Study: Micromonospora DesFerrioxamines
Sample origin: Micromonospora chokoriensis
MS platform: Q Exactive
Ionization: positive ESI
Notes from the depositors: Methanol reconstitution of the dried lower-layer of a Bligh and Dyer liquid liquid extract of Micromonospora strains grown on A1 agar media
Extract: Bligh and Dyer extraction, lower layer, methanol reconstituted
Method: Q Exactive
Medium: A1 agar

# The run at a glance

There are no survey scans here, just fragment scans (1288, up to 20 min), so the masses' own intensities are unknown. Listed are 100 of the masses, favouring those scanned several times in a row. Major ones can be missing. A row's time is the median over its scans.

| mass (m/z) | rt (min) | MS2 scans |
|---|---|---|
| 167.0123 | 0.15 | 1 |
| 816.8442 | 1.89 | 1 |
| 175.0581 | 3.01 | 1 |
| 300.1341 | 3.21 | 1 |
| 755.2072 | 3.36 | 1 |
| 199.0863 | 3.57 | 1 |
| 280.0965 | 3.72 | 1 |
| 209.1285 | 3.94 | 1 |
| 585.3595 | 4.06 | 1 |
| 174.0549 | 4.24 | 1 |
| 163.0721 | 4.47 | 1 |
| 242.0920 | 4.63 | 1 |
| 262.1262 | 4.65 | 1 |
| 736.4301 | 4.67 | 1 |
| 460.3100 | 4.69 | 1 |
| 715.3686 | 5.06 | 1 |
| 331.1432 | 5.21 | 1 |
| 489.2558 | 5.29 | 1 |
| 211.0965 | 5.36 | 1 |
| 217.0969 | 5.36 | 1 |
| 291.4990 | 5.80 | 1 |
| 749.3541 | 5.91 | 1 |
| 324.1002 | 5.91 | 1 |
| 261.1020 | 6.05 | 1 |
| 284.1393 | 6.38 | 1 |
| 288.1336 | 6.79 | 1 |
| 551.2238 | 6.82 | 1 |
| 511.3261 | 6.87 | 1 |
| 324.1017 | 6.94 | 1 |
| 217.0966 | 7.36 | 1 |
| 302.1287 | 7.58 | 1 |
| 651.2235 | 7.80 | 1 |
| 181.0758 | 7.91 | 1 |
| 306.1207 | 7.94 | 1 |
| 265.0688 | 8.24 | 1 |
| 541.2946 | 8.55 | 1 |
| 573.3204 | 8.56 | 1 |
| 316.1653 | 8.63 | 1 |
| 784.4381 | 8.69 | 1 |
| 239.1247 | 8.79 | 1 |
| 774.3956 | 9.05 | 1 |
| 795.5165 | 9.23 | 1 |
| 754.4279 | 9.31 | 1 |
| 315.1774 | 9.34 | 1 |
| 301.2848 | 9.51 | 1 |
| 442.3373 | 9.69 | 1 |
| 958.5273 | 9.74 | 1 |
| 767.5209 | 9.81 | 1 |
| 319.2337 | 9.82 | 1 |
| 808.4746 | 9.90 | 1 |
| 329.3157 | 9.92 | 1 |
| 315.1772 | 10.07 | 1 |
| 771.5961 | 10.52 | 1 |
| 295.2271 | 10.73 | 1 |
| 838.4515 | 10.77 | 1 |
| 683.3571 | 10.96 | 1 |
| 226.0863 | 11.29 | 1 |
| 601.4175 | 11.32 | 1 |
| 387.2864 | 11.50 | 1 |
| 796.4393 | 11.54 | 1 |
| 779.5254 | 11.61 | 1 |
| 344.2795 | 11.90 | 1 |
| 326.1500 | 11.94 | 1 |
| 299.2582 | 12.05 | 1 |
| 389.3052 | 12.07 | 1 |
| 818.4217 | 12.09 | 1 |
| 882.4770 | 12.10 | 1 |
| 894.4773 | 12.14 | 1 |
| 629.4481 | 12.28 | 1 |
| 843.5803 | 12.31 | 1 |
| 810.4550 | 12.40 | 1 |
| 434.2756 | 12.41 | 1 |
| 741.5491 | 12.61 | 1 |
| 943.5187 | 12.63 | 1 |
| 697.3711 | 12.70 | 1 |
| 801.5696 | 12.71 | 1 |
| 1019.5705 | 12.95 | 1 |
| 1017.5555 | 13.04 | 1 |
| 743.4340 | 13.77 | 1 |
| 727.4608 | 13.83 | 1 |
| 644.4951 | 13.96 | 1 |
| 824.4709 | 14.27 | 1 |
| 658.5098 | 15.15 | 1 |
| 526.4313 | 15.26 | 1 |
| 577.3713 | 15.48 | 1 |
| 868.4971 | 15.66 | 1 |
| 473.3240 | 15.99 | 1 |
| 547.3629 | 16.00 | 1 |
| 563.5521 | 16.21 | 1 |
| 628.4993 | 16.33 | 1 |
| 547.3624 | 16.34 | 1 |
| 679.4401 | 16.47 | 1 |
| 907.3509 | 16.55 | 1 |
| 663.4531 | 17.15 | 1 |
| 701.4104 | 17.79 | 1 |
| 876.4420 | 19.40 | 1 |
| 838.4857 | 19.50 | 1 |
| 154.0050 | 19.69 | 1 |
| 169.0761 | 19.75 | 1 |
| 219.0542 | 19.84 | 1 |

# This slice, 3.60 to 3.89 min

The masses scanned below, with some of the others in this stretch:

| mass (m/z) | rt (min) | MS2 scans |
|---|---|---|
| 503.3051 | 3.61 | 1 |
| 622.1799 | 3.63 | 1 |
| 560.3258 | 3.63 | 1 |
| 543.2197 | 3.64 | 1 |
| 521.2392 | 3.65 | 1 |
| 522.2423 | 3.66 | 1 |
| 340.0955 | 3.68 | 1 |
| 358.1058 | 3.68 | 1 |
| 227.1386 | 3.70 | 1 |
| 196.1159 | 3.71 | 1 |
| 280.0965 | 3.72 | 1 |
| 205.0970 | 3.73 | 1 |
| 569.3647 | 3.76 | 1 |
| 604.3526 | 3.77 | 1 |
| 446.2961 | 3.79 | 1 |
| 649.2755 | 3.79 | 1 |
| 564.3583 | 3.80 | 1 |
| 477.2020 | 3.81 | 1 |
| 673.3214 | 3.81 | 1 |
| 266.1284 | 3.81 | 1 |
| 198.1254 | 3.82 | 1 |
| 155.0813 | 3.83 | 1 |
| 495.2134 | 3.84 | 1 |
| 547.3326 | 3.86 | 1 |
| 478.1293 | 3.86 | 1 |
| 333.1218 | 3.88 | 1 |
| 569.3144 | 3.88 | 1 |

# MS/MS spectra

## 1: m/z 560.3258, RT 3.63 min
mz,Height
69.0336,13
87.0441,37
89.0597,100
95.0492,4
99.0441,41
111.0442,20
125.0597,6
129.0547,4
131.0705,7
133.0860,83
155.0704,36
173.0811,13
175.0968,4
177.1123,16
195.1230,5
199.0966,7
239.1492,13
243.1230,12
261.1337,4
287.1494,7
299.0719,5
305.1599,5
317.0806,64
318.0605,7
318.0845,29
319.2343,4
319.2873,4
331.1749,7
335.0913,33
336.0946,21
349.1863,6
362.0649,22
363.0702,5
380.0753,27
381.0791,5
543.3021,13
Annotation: Likely formula C24H46O13 ([M+NH4]+, ion C24H50NO13+).

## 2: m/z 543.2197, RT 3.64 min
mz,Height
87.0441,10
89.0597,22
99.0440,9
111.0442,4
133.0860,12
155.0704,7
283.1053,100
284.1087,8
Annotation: [2M+Na]+ of C14H16N2O3; probably cyclo(tyrosyl-prolyl), O=C1NC(Cc2ccc(O)cc2)C(=O)N2CCCC12 or a near isomer. Class: Carboxylic acids and derivatives. Another ion of the same compound would help confirm this.

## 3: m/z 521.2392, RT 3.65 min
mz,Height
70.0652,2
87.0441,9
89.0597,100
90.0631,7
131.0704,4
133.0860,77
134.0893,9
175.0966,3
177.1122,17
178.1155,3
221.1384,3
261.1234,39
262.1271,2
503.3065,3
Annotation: Elutes with scan 2, and the two masses fit one molecule, C14H16N2O3, as [2M+Na]+ there and [2M+H]+ here. [2M+H]+ of C14H16N2O3; a weak lead is cyclo(tyrosyl-prolyl), O=C1NC(Cc2ccc(O)cc2)C(=O)N2CCCC12 or something close to it. Another ion of the same compound would help confirm this.

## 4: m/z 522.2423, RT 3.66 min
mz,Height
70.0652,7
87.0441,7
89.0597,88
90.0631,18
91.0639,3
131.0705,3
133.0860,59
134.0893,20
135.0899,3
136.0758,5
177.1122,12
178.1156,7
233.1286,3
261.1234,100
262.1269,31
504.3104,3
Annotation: Small ions: 136.0758 C8H10NO+, 133.0860 C6H13O3+, 89.0597 C4H9O2+, 87.0441 C4H7O2+, 70.0652 C4H8N+. Often a marker: 133.0860 (polyethylene glycol unit), 89.0597 (polyethylene glycol unit); isomers are possible.

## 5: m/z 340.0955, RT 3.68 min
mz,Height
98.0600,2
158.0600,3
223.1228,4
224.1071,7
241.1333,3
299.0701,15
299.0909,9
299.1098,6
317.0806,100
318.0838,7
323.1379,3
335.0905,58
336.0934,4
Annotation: Best ion formula, uncertain: C17H15ClN5O+. Another ion of the same compound would help confirm this. Much of the strong signal is not assigned to this ion.

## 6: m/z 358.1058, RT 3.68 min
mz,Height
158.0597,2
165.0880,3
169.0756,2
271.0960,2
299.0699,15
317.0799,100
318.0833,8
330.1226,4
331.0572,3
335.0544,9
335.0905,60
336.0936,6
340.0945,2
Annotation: Best ion formula, uncertain: C17H17ClN5O2+.

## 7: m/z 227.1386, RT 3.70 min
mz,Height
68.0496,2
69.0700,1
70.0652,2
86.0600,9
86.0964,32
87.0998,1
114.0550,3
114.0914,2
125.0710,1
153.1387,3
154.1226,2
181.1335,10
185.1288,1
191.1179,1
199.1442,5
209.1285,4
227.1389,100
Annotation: Likely formula C11H18N2O3 ([M+H]+, ion C11H19N2O3+). Class: Carboxylic acids and derivatives.
Candidates for C11H18N2O3 [M+H]+, with the chance of each:
CC(C)CC1NC(=O)C2C(O)CCN2C1=O 0.27
cyclo(L-Leu-L-4-Hyp), CC(C)CC1NC(=O)C2CC(O)CN2C1=O 0.12
cyclo(2-Hydroxy-Pro-Leu), CC(C)CC1NC(=O)C2(O)CCCN2C1=O 0.09
CCC(C)C1NC(=O)C2C(O)CCN2C1=O 0.06
CC(C)CC1N=C(O)C2CCC(O)N2C1=O 0.06
other 0.40

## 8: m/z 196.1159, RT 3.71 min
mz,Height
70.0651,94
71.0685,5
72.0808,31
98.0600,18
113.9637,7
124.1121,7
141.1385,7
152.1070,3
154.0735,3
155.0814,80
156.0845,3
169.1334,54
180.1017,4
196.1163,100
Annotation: Small ions: 124.1121 C8H14N+, 72.0808 C4H10N+, 70.0651 C4H8N+. Often a marker: 70.0651 (proline immonium); isomers are possible.

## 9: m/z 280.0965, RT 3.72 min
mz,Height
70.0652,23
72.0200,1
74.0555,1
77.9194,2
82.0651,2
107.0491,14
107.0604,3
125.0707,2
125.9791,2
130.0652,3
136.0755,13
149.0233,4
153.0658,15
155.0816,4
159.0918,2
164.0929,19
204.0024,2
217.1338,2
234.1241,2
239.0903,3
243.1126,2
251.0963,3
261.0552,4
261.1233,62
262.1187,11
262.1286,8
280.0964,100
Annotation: Small ions: 155.0816 C7H11N2O2+, 107.0604 C6H7N2+, 70.0652 C4H8N+. Often a marker: 70.0652 (proline immonium); isomers are possible.

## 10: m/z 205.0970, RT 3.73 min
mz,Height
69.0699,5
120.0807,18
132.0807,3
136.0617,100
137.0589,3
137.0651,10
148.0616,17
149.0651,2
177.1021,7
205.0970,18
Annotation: Composition C11H13N2O2+; not identified further. This scan alone may not settle the call.

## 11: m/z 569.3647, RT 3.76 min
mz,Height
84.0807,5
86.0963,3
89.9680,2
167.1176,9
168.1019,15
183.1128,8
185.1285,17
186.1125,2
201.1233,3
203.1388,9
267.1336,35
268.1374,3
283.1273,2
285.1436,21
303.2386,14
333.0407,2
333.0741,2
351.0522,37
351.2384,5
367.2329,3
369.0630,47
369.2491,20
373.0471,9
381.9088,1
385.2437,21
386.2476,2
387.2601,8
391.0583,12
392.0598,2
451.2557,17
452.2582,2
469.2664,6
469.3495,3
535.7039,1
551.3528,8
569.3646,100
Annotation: Neutral losses: H2O to 551.3528. Likely formula C27H48N6O7 ([M+H]+, ion C27H49N6O7+).

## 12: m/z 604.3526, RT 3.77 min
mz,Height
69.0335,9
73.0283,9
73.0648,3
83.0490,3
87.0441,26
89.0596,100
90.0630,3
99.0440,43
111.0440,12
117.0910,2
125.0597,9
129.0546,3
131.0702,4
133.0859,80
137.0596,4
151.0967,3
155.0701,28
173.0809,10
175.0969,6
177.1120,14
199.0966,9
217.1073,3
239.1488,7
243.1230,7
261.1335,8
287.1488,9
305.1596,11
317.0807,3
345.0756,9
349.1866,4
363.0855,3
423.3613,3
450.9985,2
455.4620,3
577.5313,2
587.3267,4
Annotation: Likely formula C26H50O14 ([M+NH4]+, ion C26H54NO14+).

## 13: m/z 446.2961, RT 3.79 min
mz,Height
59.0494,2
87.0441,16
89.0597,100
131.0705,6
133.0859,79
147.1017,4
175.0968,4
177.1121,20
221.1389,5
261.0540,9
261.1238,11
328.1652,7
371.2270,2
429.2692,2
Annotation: Likely formula C19H40O10 ([M+NH4]+, ion C19H44NO10+).
Candidates for C19H40O10 [M+NH4]+, with the chance of each:
CC(O)COCCOCCOCCOCCOCCOCCOCCOCCO 0.27
CC(CO)OCCOCCOCCOCCOCCOCCOCCOCCO (in silico) 0.09
nonaethylene glycol monomethyl ether, COCCOCCOCCOCCOCCOCCOCCOCCOCCO 0.07
OCCCOCCOCCOCCOCCOCCOCCOCCOCCO (in silico) 0.04
other 0.53

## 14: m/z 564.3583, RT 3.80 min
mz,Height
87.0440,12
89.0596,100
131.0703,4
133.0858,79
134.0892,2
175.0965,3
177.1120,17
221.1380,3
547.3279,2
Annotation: C24H50O13, seen as [M+NH4]+. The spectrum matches dodecaethylene glycol, OCCOCCOCCOCCOCCOCCOCCOCCOCCOCCOCCOCCO (MSI level 2). Class: Organooxygen compounds.

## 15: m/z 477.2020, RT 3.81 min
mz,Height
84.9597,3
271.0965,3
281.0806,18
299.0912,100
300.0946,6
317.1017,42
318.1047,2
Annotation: Best ion formula, uncertain: C27H29N2O6+. Another ion of the same compound would help confirm this.

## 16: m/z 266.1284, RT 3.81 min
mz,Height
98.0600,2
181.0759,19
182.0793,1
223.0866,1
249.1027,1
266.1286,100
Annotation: Likely formula C16H15N3O ([M+H]+, ion C16H16N3O+).
Candidates for C16H15N3O [M+H]+, with the chance of each:
CC(C)NC(=O)c1ccc(C#Cc2ccncc2)cn1 0.37
other 0.63

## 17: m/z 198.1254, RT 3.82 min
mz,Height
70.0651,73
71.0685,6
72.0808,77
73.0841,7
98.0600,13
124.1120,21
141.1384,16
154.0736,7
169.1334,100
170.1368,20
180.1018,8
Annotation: Small ions: 124.1120 C8H14N+, 98.0600 C5H8NO+, 72.0808 C4H10N+, 70.0651 C4H8N+. Often a marker: 70.0651 (proline immonium); isomers are possible.

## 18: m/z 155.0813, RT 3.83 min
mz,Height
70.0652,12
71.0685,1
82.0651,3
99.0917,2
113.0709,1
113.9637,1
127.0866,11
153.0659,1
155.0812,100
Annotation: Neutral losses: CO to 127.0866, C2H2O to 113.0709. [M+H]+ of C7H10N2O2; a weak lead is Cyclo-prolylglycine, O=C1NCC(=O)N2CCCC12 or something close to it. Class: Carboxylic acids and derivatives.

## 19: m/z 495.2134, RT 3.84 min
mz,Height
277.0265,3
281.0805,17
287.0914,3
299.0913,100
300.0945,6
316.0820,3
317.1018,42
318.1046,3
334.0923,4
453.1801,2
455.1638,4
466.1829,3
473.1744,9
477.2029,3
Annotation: Composition C27H31N2O7+; not identified further.

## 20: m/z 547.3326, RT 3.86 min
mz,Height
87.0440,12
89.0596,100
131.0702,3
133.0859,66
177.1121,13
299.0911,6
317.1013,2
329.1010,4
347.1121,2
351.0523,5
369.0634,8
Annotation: Appears at about the same time as scan 14, and the two masses fit one molecule, C24H50O13, as [M+NH4]+ there and [M+H]+ here. Likely dodecaethylene glycol, OCCOCCOCCOCCOCCOCCOCCOCCOCCOCCOCCOCCO (C24H50O13, [M+H]+). Class: Organooxygen compounds.
Candidates for C24H50O13 [M+H]+, with the chance of each:
dodecaethylene glycol, OCCOCCOCCOCCOCCOCCOCCOCCOCCOCCOCCOCCO 0.83
other 0.17

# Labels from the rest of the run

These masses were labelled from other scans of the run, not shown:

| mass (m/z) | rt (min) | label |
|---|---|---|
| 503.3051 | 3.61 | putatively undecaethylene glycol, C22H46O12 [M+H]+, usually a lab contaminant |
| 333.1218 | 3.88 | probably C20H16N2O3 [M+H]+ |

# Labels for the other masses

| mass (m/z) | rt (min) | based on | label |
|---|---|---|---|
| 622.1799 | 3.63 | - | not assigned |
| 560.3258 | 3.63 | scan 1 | probably C24H46O13 [M+NH4]+, in a PEG-type series, so probably a contaminant |
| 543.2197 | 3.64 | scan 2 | likely cyclo(tyrosyl-prolyl) or an isomer, C14H16N2O3 [2M+Na]+ |
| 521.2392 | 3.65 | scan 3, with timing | probably [2M+H]+ of the molecule that gives 543.2197 (likely cyclo(tyrosyl-prolyl) or an isomer) |
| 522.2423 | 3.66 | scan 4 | not assigned |
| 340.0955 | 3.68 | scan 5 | tentatively C17H15ClN5O+ (the spectrum may be mixed) |
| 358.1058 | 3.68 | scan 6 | tentatively C17H17ClN5O2+ |
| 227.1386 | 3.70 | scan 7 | probably C11H18N2O3 [M+H]+ |
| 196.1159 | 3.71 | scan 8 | not assigned |
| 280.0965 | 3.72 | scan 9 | not assigned |
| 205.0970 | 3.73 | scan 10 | probably C11H13N2O2+ |
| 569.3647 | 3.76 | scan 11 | probably C27H48N6O7 [M+H]+ |
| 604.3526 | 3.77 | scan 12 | probably C26H50O14 [M+NH4]+, in a PEG-type series, so probably a contaminant |
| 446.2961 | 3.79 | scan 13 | probably C19H40O10 [M+NH4]+, in a PEG-type series, so probably a contaminant |
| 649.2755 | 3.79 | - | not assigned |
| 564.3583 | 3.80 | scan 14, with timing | probably [M+NH4]+ of the molecule that gives 547.3326 (likely dodecaethylene glycol), usually a lab contaminant |
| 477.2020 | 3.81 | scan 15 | tentatively C27H29N2O6+ |
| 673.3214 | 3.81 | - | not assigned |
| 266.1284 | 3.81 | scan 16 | probably C16H15N3O [M+H]+ |
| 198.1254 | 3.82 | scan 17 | not assigned |
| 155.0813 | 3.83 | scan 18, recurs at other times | tentatively Cyclo-prolylglycine or an isomer, C7H10N2O2 [M+H]+ (perhaps background, or a peak's tail) |
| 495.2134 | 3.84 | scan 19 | C27H31N2O7+ |
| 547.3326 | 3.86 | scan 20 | likely dodecaethylene glycol, C24H50O13 [M+H]+, usually a lab contaminant |
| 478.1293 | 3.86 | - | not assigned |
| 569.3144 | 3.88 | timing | probably [M+Na]+ of the molecule that gives 547.3326 (likely dodecaethylene glycol), usually a lab contaminant |

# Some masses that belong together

- At 3.64 min, 2 masses probably come from one molecule, likely cyclo(tyrosyl-prolyl) or an isomer (C14H16N2O3): 543.2197 [2M+Na]+ and 521.2392 [2M+H]+.
- At 3.86 min, 3 masses probably come from one molecule, likely dodecaethylene glycol (C24H50O13), usually a lab contaminant: 547.3326 [M+H]+, 569.3144 [M+Na]+ and 564.3583 [M+NH4]+.